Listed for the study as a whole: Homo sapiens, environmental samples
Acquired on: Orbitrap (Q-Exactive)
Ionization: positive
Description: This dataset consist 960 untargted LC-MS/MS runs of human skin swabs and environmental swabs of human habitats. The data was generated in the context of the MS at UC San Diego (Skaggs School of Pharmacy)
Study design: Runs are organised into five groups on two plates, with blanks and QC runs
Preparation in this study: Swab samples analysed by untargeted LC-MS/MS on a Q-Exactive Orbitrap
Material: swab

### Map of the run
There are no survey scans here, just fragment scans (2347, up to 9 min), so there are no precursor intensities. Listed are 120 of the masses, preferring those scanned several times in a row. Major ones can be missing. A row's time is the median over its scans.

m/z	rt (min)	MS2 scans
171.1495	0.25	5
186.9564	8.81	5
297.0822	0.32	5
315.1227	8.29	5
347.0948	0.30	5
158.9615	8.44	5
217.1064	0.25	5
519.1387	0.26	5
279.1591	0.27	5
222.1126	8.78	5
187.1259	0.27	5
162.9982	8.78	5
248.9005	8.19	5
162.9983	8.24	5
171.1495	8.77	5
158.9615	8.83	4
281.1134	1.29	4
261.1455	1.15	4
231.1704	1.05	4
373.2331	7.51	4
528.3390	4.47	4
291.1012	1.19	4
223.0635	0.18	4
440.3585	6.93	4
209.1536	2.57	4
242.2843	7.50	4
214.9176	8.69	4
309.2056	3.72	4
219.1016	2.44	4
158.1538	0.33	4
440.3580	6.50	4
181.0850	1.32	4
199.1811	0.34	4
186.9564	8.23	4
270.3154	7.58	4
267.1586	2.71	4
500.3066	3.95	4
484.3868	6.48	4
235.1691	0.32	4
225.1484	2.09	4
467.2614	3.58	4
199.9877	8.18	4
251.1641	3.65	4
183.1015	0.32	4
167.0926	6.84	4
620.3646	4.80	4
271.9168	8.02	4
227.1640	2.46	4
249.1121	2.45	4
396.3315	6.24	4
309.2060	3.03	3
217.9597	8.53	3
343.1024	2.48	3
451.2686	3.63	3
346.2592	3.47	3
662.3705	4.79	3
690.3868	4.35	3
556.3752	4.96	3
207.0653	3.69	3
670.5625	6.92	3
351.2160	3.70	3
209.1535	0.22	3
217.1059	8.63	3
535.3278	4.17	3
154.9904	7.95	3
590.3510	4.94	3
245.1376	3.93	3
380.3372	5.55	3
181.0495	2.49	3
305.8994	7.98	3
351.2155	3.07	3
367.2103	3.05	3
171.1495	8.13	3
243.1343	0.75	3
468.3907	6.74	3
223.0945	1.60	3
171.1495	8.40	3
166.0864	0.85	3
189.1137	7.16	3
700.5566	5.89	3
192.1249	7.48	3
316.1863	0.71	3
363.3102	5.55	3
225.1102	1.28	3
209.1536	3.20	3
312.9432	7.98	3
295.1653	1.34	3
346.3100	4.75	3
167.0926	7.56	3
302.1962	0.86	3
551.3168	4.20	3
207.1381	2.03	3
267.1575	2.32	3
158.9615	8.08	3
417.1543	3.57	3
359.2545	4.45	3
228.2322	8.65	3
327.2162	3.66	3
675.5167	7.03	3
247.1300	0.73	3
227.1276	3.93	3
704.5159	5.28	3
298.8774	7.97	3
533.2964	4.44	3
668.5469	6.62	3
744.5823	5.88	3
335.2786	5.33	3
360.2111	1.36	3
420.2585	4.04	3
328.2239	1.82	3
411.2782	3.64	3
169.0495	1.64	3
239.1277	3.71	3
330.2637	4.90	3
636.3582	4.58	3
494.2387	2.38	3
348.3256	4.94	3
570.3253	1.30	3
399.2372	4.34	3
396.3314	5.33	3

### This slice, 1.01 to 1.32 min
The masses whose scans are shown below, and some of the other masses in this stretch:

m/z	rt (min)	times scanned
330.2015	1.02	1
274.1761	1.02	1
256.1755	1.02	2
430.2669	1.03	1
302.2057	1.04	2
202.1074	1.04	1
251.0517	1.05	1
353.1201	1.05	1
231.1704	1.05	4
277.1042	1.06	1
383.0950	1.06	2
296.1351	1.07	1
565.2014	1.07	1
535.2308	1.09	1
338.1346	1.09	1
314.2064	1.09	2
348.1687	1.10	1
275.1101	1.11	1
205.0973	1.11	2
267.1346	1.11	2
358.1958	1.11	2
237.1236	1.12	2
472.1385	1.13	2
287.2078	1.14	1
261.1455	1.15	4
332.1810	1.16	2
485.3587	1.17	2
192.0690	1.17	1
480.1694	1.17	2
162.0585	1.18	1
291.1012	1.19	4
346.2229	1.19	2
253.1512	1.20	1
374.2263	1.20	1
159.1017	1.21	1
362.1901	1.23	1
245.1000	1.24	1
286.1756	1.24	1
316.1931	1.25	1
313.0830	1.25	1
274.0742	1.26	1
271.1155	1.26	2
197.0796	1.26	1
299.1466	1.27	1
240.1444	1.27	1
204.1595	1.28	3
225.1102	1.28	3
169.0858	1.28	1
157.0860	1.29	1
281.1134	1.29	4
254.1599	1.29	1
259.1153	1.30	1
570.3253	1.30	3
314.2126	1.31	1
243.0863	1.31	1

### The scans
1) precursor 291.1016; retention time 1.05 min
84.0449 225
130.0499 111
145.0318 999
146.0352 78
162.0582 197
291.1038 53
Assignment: [M+H]+ of C11H18N2O5S; best candidate, uncertain: CC=CSCC(NC(=O)CCC(N)C(=O)O)C(=O)O. (p = 0.64).
Fragment ions: 84.0449 C4H6NO+; 130.0499 C5H8NO3+; 145.0318 C6H9O2S+; 162.0582 C6H12NO2S+; 291.1038 precursor
Structure candidates for C11H18N2O5S [M+H]+, most likely first: CC=CSCC(NC(=O)CCC(N)C(=O)O)C(=O)O: 0.64; other: 0.36

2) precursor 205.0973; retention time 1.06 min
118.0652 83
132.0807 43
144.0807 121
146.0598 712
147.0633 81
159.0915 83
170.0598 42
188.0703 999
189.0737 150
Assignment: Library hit: Tryptophan; C11H12N2O2; [M+H]+; NC(Cc1c[nH]c2ccccc12)C(=O)O. The isomer O=C(O)CNCc1c[nH]c2ccccc12 fits about as well.
Fragment ions: 118.0652 C8H8N+; 132.0807 C9H10N+; 144.0807 C10H10N+; 146.0598 C9H8NO+; 159.0915 C10H11N2+; 170.0598 C11H8NO+; 188.0703 C11H10NO2+

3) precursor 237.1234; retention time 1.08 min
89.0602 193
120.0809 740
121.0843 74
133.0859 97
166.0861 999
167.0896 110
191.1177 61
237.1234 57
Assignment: The ion is C12H17N2O3+. (p = 1.00).
Fragment ions: 120.0809 C8H10N+; 166.0861 C9H12NO2+; 191.1177 C11H15N2O+; 237.1234 precursor
Structure candidates for C12H16N2O3 [M+H]+, most likely first: Ala-phe, CC(N)C(=O)NC(Cc1ccccc1)C(=O)O: 0.29; 2-(ethylcarbamoylamino)-3-phenylpropanoic acid, CCNC(=O)NC(Cc1ccccc1)C(=O)O: 0.08; beta-Ala-Phe, NCCC(=O)NC(Cc1ccccc1)C(=O)O: 0.03; other: 0.60

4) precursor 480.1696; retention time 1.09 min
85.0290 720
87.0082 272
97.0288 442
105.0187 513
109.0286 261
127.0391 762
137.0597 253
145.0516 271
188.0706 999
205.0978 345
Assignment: Small ions: 127.0391 C6H7O3+, 109.0286 C6H5O2+, 105.0187 C3H5O4+, 97.0288 C5H5O2+, 87.0082 C3H3O3+, 85.0290 C4H5O2+.

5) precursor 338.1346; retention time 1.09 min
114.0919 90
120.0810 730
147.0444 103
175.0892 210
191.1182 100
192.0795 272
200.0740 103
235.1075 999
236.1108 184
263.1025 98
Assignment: Small ions: 120.0810 C8H10N+, 114.0919 C6H12NO+. Formula candidates: C15H20N3O6+ 0.18.

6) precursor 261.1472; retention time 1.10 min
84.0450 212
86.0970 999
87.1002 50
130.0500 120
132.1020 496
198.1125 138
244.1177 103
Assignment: Tentatively gamma-Glutamylleucine, CC(C)CC(NC(=O)CCC(N)C(=O)O)C(=O)O or a related isomer (C11H20N2O5, [M+H]+). (p = 0.66).
Fragment ions: 84.0450 C4H6NO+; 86.0970 C5H12N+; 130.0500 C5H8NO3+; 132.1020 C6H14NO2+; 198.1125 C10H16NO3+; 244.1177 C11H18NO5+
Structure candidates for C11H20N2O5 [M+H]+, most likely first: gamma-Glutamylleucine, CC(C)CC(NC(=O)CCC(N)C(=O)O)C(=O)O: 0.38; gamma-Glu-Ile, CCC(C)C(NC(=O)CCC(N)C(=O)O)C(=O)O: 0.11; 2-[[(4S)-4-amino-4-carboxybutanoyl]amino]hexanoic acid, CCCCC(NC(=O)CCC(N)C(=O)O)C(=O)O: 0.03; other: 0.48

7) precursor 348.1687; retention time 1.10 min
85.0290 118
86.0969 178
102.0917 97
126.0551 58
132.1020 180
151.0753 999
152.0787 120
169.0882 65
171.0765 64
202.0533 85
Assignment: Small ions: 171.0765 C7H11N2O3+, 132.1020 C6H14NO2+, 126.0551 C6H8NO2+, 102.0917 C5H12NO+, 86.0969 C5H12N+, 85.0290 C4H5O2+.

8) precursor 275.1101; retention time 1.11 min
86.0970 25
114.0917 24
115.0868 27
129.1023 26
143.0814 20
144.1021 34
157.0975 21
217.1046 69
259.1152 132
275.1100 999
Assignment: Small ions: 157.0975 C7H13N2O2+, 144.1021 C7H14NO2+, 143.0814 C6H11N2O2+, 129.1023 C6H13N2O+, 115.0868 C5H11N2O+, 114.0917 C6H12NO+, 86.0970 C5H12N+. Formula candidates: C8H15N6O5+ 0.21.

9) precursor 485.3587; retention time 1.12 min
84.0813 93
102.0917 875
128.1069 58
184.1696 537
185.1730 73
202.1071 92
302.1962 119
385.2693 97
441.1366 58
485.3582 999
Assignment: Ion C26H49N2O6+, likely [M+H]+ of C26H48N2O6; structure open. (p = 0.96).
Fragment ions: 84.0813 C5H10N+; 102.0917 C5H12NO+; 128.1069 C7H14NO+; 184.1696 C11H22NO+; 202.1071 C9H16NO4+; 302.1962 C15H28NO5+; 385.2693 C20H37N2O5+; 485.3582 precursor
Structure candidates for C26H48N2O6 [M+H]+, most likely first: CC1(C)CC(OC(=O)CCC(=O)OC2CC(C)(C)N(CCO)C(C)(C)C2)CC(C)(C)N1CCO: 0.49; CCON1C(C)(C)CC(OC(=O)CCC(=O)OC2CC(C)(C)N(OCC)C(C)(C)C2)CC1(C)C: 0.05; other: 0.46

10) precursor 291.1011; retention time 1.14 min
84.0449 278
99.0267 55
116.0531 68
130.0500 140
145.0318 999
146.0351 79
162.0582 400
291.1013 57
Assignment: [M+H]+ of C11H18N2O5S; best candidate, uncertain: CC=CSCC(NC(=O)CCC(N)C(=O)O)C(=O)O. (p = 0.65).
Fragment ions: 84.0449 C4H6NO+; 99.0267 C5H7S+; 116.0531 C5H10NS+; 130.0500 C5H8NO3+; 145.0318 C6H9O2S+; 162.0582 C6H12NO2S+; 291.1013 precursor
Structure candidates for C11H18N2O5S [M+H]+, most likely first: CC=CSCC(NC(=O)CCC(N)C(=O)O)C(=O)O: 0.65; other: 0.35

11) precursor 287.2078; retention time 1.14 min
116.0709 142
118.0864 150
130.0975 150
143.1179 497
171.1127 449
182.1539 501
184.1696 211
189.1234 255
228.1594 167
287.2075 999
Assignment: Ion C13H27N4O3+; neutral C13H26N4O3, RDBE 3; structure open.
Fragment ions: 116.0709 C5H10NO2+; 118.0864 C5H12NO2+; 130.0975 C5H12N3O+; 143.1179 C7H15N2O+; 171.1127 C8H15N2O2+; 182.1539 C11H20NO+; 184.1696 C11H22NO+; 189.1234 C8H17N2O3+; 228.1594 C12H22NO3+; 287.2075 precursor

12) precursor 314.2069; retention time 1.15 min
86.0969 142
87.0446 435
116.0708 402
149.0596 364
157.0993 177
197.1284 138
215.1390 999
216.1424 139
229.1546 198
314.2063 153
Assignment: Ion C15H28N3O4+, likely [M+H]+ of C15H27N3O4; structure open. (p = 0.81).
Fragment ions: 86.0969 C5H12N+; 87.0446 C4H7O2+; 116.0708 C5H10NO2+; 149.0596 C9H9O2+; 197.1284 C10H17N2O2+; 215.1390 C10H19N2O3+; 229.1546 C11H21N2O3+; 314.2063 precursor
Structure candidates for C15H27N3O4 [M+H]+, most likely first: Val-Pro-Val, CC(C)C(N)C(=O)N1CCCC1C(=O)NC(C(=O)O)C(C)C: 0.20; Val-Val-Pro, CC(C)C(N)C(=O)NC(C(=O)N1CCCC1C(=O)O)C(C)C: 0.10; other: 0.70

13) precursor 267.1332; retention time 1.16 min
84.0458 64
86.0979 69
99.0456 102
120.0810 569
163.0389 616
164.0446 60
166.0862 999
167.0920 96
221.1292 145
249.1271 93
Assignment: Precursor loses CH2O2 to 221.1292. Formula candidates: C13H19N2O4+ 0.71. The first would be C13H18N2O4 as [M+H]+. If C13H19N2O4+: fragment formulas: 221.1292 C12H17N2O2+, 166.0862 C9H12NO2+, 163.0389 C9H7O3+, 120.0810 C8H10N+.

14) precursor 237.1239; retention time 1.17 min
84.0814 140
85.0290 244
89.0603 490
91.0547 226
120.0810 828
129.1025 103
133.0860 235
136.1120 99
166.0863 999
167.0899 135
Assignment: Ion C12H17N2O3+, likely [M+H]+ of C12H16N2O3; structure open. (p = 0.86). Likely class: Carboxylic acids and derivatives. A better scan would help confirm this.
Fragment ions: 84.0814 C5H10N+; 85.0290 C4H5O2+; 91.0547 C7H7+; 120.0810 C8H10N+; 129.1025 C6H13N2O+; 136.1120 C9H14N+; 166.0863 C9H12NO2+
Structure candidates for C12H16N2O3 [M+H]+, most likely first: 2-[[2-(methylamino)acetyl]amino]-3-phenylpropanoic acid, CNCC(=O)NC(Cc1ccccc1)C(=O)O (in silico): 0.16; beta-Ala-Phe, NCCC(=O)NC(Cc1ccccc1)C(=O)O: 0.03; other: 0.81

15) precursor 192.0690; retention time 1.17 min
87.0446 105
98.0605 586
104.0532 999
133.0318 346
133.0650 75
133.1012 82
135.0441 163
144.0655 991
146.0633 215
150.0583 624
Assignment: Formula C7H13NO3S, ion [M+H]+. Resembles N-acetyl-dl-methionine (O=C(O)C(CCSC)NC(C)=O) but not peak for peak; possibly an isomer. Could also be CCCC(=O)NC(CS)C(=O)O.
Fragment ions: 98.0605 C5H8NO+; 104.0532 C4H10NS+; 133.0318 C5H9O2S+; 144.0655 C6H10NO3+; 146.0633 C6H12NOS+; 150.0583 C5H12NO2S+

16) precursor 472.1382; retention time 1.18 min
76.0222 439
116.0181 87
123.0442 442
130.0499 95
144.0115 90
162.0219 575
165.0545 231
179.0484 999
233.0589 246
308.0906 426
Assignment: Ion C19H26N3O9S+, likely [M+H]+ of C19H25N3O9S; structure open. (p = 0.96).
Fragment ions: 76.0222 C2H6NS+; 123.0442 C7H7O2+; 130.0499 C5H8NO3+; 144.0115 C5H6NO2S+; 162.0219 C5H8NO3S+; 165.0545 C9H9O3+; 233.0589 C8H13N2O4S+; 308.0906 C10H18N3O6S+

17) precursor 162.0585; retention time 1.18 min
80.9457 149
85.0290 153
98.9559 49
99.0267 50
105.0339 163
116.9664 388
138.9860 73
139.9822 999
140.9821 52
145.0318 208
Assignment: Best ion formula, uncertain: C6H12NO2S+. This spectrum alone may not be enough to confirm it. Some main peaks are unassigned, so the spectrum may be mixed.

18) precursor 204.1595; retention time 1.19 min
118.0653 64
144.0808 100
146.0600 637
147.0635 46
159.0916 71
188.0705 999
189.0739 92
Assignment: Best ion formula, uncertain: C10H22NO3+. A better scan would help confirm this. Some main peaks are unassigned, so the spectrum may be mixed.

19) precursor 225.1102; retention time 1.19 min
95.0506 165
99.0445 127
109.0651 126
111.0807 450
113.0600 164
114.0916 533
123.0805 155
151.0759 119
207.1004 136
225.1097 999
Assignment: Precursor loses H2O to 207.1004. Small ions: 151.0759 C9H11O2+, 114.0916 C6H12NO+, 113.0600 C6H9O2+, 111.0807 C7H11O+, 99.0445 C5H7O2+.

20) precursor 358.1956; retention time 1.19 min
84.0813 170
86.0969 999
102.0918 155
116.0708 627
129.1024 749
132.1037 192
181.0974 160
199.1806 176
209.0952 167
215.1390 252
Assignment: Ion C16H28N3O6+, likely [M+H]+ of C16H27N3O6; structure open. (p = 0.96).
Fragment ions: 84.0813 C5H10N+; 86.0969 C5H12N+; 102.0918 C5H12NO+; 116.0708 C5H10NO2+; 129.1024 C6H13N2O+; 181.0974 C9H13N2O2+; 199.1806 C11H23N2O+; 209.0952 C13H11N3+•; 215.1390 C10H19N2O3+

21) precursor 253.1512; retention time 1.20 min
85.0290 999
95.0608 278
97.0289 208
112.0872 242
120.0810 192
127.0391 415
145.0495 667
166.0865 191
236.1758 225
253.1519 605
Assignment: Small ions: 85.0290 C4H5O2+.

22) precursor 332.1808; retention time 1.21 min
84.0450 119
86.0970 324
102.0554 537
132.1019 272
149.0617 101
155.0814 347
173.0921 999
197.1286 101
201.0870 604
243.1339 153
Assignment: Best ion formula, uncertain: C14H26N3O6+. (p = 0.56).
Fragment ions: 84.0450 C4H6NO+; 86.0970 C5H12N+; 102.0554 C4H8NO2+; 132.1019 C6H14NO2+; 155.0814 C7H11N2O2+; 173.0921 C7H13N2O3+; 197.1286 C10H17N2O2+; 201.0870 C8H13N2O4+; 243.1339 C11H19N2O4+

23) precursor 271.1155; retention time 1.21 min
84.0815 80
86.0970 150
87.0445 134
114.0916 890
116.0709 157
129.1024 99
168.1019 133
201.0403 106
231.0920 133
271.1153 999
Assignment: Small ions: 129.1024 C6H13N2O+, 116.0709 C5H10NO2+, 114.0916 C6H12NO+, 87.0445 C4H7O2+, 86.0970 C5H12N+, 84.0815 C5H10N+.

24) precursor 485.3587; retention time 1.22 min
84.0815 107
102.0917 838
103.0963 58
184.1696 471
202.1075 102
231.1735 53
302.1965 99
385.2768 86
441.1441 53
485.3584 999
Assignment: Tentatively CC1(C)CC(OC(=O)CCC(=O)OC2CC(C)(C)N(CCO)C(C)(C)C2)CC(C)(C)N1CCO or a related isomer (C26H48N2O6, [M+H]+). A better scan would help confirm this. (p = 0.51).
Fragment ions: 84.0815 C5H10N+; 102.0917 C5H12NO+; 184.1696 C11H22NO+; 202.1075 C9H16NO4+; 302.1965 C15H28NO5+; 485.3584 precursor
Structure candidates for C26H48N2O6 [M+H]+, most likely first: CC1(C)CC(OC(=O)CCC(=O)OC2CC(C)(C)N(CCO)C(C)(C)C2)CC(C)(C)N1CCO: 0.36; CCON1C(C)(C)CC(OC(=O)CCC(=O)OC2CC(C)(C)N(OCC)C(C)(C)C2)CC1(C)C: 0.03; CC1(C)CC(O)CC(C)(C)N1CCOC(=O)CCC(=O)OC1CC(C)(C)N(CCO)C(C)(C)C1 (in silico): 0.03; CC(O)N1C(C)(C)CC(OC(=O)CCC(=O)OC2CC(C)(C)N(C(C)O)C(C)(C)C2)CC1(C)C: 0.03; other: 0.55

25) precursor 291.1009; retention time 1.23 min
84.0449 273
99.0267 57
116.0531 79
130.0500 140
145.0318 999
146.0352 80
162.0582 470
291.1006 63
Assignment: [M+H]+ of C11H18N2O5S; best candidate, uncertain: CC=CSCC(NC(=O)CCC(N)C(=O)O)C(=O)O. (p = 0.65).
Fragment ions: 84.0449 C4H6NO+; 99.0267 C5H7S+; 116.0531 C5H10NS+; 130.0500 C5H8NO3+; 145.0318 C6H9O2S+; 162.0582 C6H12NO2S+; 291.1006 precursor
Structure candidates for C11H18N2O5S [M+H]+, most likely first: CC=CSCC(NC(=O)CCC(N)C(=O)O)C(=O)O: 0.65; other: 0.35

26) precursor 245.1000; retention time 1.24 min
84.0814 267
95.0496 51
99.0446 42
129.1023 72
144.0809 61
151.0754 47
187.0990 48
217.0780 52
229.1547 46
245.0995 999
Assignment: Small ions: 129.1023 C6H13N2O+, 95.0496 C6H7O+, 84.0814 C5H10N+.

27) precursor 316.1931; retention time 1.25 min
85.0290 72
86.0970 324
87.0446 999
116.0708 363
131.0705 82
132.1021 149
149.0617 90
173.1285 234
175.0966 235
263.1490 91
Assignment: Small ions: 132.1021 C6H14NO2+, 131.0705 C6H11O3+, 116.0708 C5H10NO2+, 87.0446 C4H7O2+, 86.0970 C5H12N+, 85.0290 C4H5O2+. Formula candidates: C16H30NO3S+ 0.09.

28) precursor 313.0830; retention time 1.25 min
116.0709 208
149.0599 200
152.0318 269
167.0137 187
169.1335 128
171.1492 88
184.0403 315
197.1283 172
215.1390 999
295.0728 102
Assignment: This mass peaks at the same time as that of scan 1, and together they fit one molecule, C11H18N2O5S, as [M+H]+ there and [M+Na]+ here. That would make the ion C11H18N2NaO5S+.
Fragment ions: 116.0709 C5H10NO2+; 149.0599 C9H9O2+; 152.0318 C5H7NNaO3+; 169.1335 C9H17N2O+; 184.0403 C6H11NNaO2S+; 197.1283 C10H17N2O2+; 295.0728 C11H16N2NaO4S+

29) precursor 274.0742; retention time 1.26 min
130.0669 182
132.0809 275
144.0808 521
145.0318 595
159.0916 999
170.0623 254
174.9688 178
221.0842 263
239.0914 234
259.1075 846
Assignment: This mass peaks at the same time as that of scan 1, and together they fit one molecule, C11H18N2O5S, as [M+H]+ there and [M+H-NH3]+ here. Going by this scan only: Precursor loses C5H7NO3 to 145.0318. Small ions: 159.0916 C10H11N2+, 144.0808 C10H10N+, 132.0809 C9H10N+.

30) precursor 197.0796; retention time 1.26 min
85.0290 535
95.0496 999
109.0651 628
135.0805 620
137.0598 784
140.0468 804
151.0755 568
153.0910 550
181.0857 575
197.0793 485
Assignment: Precursor loses CO2 to 153.0910, CH2O2 to 151.0755. Small ions: 135.0805 C9H11O+, 109.0651 C7H9O+, 95.0496 C6H7O+, 85.0290 C4H5O2+.

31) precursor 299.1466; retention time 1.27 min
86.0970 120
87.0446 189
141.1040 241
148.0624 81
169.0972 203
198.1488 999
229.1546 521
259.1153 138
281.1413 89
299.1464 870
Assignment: Small ions: 169.0972 C8H13N2O2+, 87.0446 C4H7O2+, 86.0970 C5H12N+.

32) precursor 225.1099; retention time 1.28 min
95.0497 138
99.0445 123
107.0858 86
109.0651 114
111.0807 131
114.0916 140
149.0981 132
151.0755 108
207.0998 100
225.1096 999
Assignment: Precursor loses H2O to 207.0998. Small ions: 114.0916 C6H12NO+, 111.0807 C7H11O+, 99.0445 C5H7O2+.

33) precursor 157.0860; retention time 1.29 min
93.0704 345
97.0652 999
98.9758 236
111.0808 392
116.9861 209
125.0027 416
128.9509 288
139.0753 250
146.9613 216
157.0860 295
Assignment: The ion is C8H13O3+. A better scan would help confirm this.

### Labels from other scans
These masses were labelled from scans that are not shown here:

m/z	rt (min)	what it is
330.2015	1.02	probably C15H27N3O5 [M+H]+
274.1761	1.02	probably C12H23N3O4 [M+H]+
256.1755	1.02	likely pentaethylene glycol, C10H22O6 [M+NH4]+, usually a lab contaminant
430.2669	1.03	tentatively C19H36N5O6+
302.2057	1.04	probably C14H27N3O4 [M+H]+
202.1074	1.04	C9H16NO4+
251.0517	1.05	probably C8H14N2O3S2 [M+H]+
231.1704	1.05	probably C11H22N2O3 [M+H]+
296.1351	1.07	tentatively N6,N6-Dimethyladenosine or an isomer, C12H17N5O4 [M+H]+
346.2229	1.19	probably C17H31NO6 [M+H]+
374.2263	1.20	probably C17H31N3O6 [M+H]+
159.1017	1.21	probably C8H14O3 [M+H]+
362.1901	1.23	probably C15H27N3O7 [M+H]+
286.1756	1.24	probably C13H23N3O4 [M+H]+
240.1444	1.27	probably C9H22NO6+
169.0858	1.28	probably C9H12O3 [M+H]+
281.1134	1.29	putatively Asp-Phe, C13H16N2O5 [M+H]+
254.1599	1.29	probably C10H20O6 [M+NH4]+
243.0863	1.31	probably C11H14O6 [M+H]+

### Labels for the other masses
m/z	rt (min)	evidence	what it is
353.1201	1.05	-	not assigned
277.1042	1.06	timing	probably [M+K]+ of the molecule that gives 256.1755 (likely pentaethylene glycol), usually a lab contaminant
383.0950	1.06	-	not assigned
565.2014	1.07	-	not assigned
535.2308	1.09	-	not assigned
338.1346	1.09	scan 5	not assigned
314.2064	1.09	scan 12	probably C15H27N3O4 [M+H]+
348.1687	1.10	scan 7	not assigned
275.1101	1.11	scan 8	not assigned
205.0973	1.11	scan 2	putatively Tryptophan or an isomer, C11H12N2O2 [M+H]+
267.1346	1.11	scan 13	not assigned
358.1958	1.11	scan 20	probably C16H27N3O6 [M+H]+
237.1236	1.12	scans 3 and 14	probably C12H16N2O3 [M+H]+
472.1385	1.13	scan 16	probably C19H25N3O9S [M+H]+
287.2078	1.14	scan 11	C13H27N4O3+
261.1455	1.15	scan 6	tentatively gamma-Glutamylleucine or an isomer, C11H20N2O5 [M+H]+
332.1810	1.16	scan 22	tentatively C14H26N3O6+
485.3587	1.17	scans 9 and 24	tentatively CC1(C)CC(OC(=O)CCC(=O)OC2CC(C)(C)N(CCO)C(C)(C)C2)CC(C)(C)N1CCO or an isomer, C26H48N2O6 [M+H]+, usually a lab contaminant
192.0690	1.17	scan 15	tentatively N-acetyl-dl-methionine or an isomer, C7H13NO3S [M+H]+
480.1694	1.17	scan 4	not assigned
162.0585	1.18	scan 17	tentatively C6H12NO2S+ (the spectrum may be mixed)
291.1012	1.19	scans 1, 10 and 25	tentatively CC=CSCC(NC(=O)CCC(N)C(=O)O)C(=O)O, C11H18N2O5S [M+H]+
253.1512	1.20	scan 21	not assigned
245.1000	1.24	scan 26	not assigned
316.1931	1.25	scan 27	not assigned
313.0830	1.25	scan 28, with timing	probably [M+Na]+ of the molecule that gives 291.1012 (tentatively CC=CSCC(NC(=O)CCC(N)C(=O)O)C(=O)O)
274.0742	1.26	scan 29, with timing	probably [M+H-NH3]+ of the molecule that gives 291.1012 (tentatively CC=CSCC(NC(=O)CCC(N)C(=O)O)C(=O)O)
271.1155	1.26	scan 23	not assigned
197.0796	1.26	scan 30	not assigned
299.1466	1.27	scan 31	not assigned
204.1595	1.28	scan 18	tentatively C10H22NO3+ (the spectrum may be mixed)
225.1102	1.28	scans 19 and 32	not assigned
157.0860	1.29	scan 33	probably C8H13O3+
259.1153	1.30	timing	probably [M+Na]+ of the molecule that gives 254.1599 (C10H20O6)
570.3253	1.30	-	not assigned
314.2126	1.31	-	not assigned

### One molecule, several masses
- At 1.02 min, 2 masses probably come from one molecule, likely pentaethylene glycol (C10H22O6), usually a lab contaminant: 256.1755 [M+NH4]+ and 277.1042 [M+K]+.
- At 1.19 min, 3 masses probably come from one molecule, tentatively CC=CSCC(NC(=O)CCC(N)C(=O)O)C(=O)O (C11H18N2O5S): 291.1012 [M+H]+, 313.0830 [M+Na]+ and 274.0742 [M+H-NH3]+.
- At 1.29 min, 2 masses probably come from one molecule, C10H20O6: 254.1599 [M+NH4]+ and 259.1153 [M+Na]+.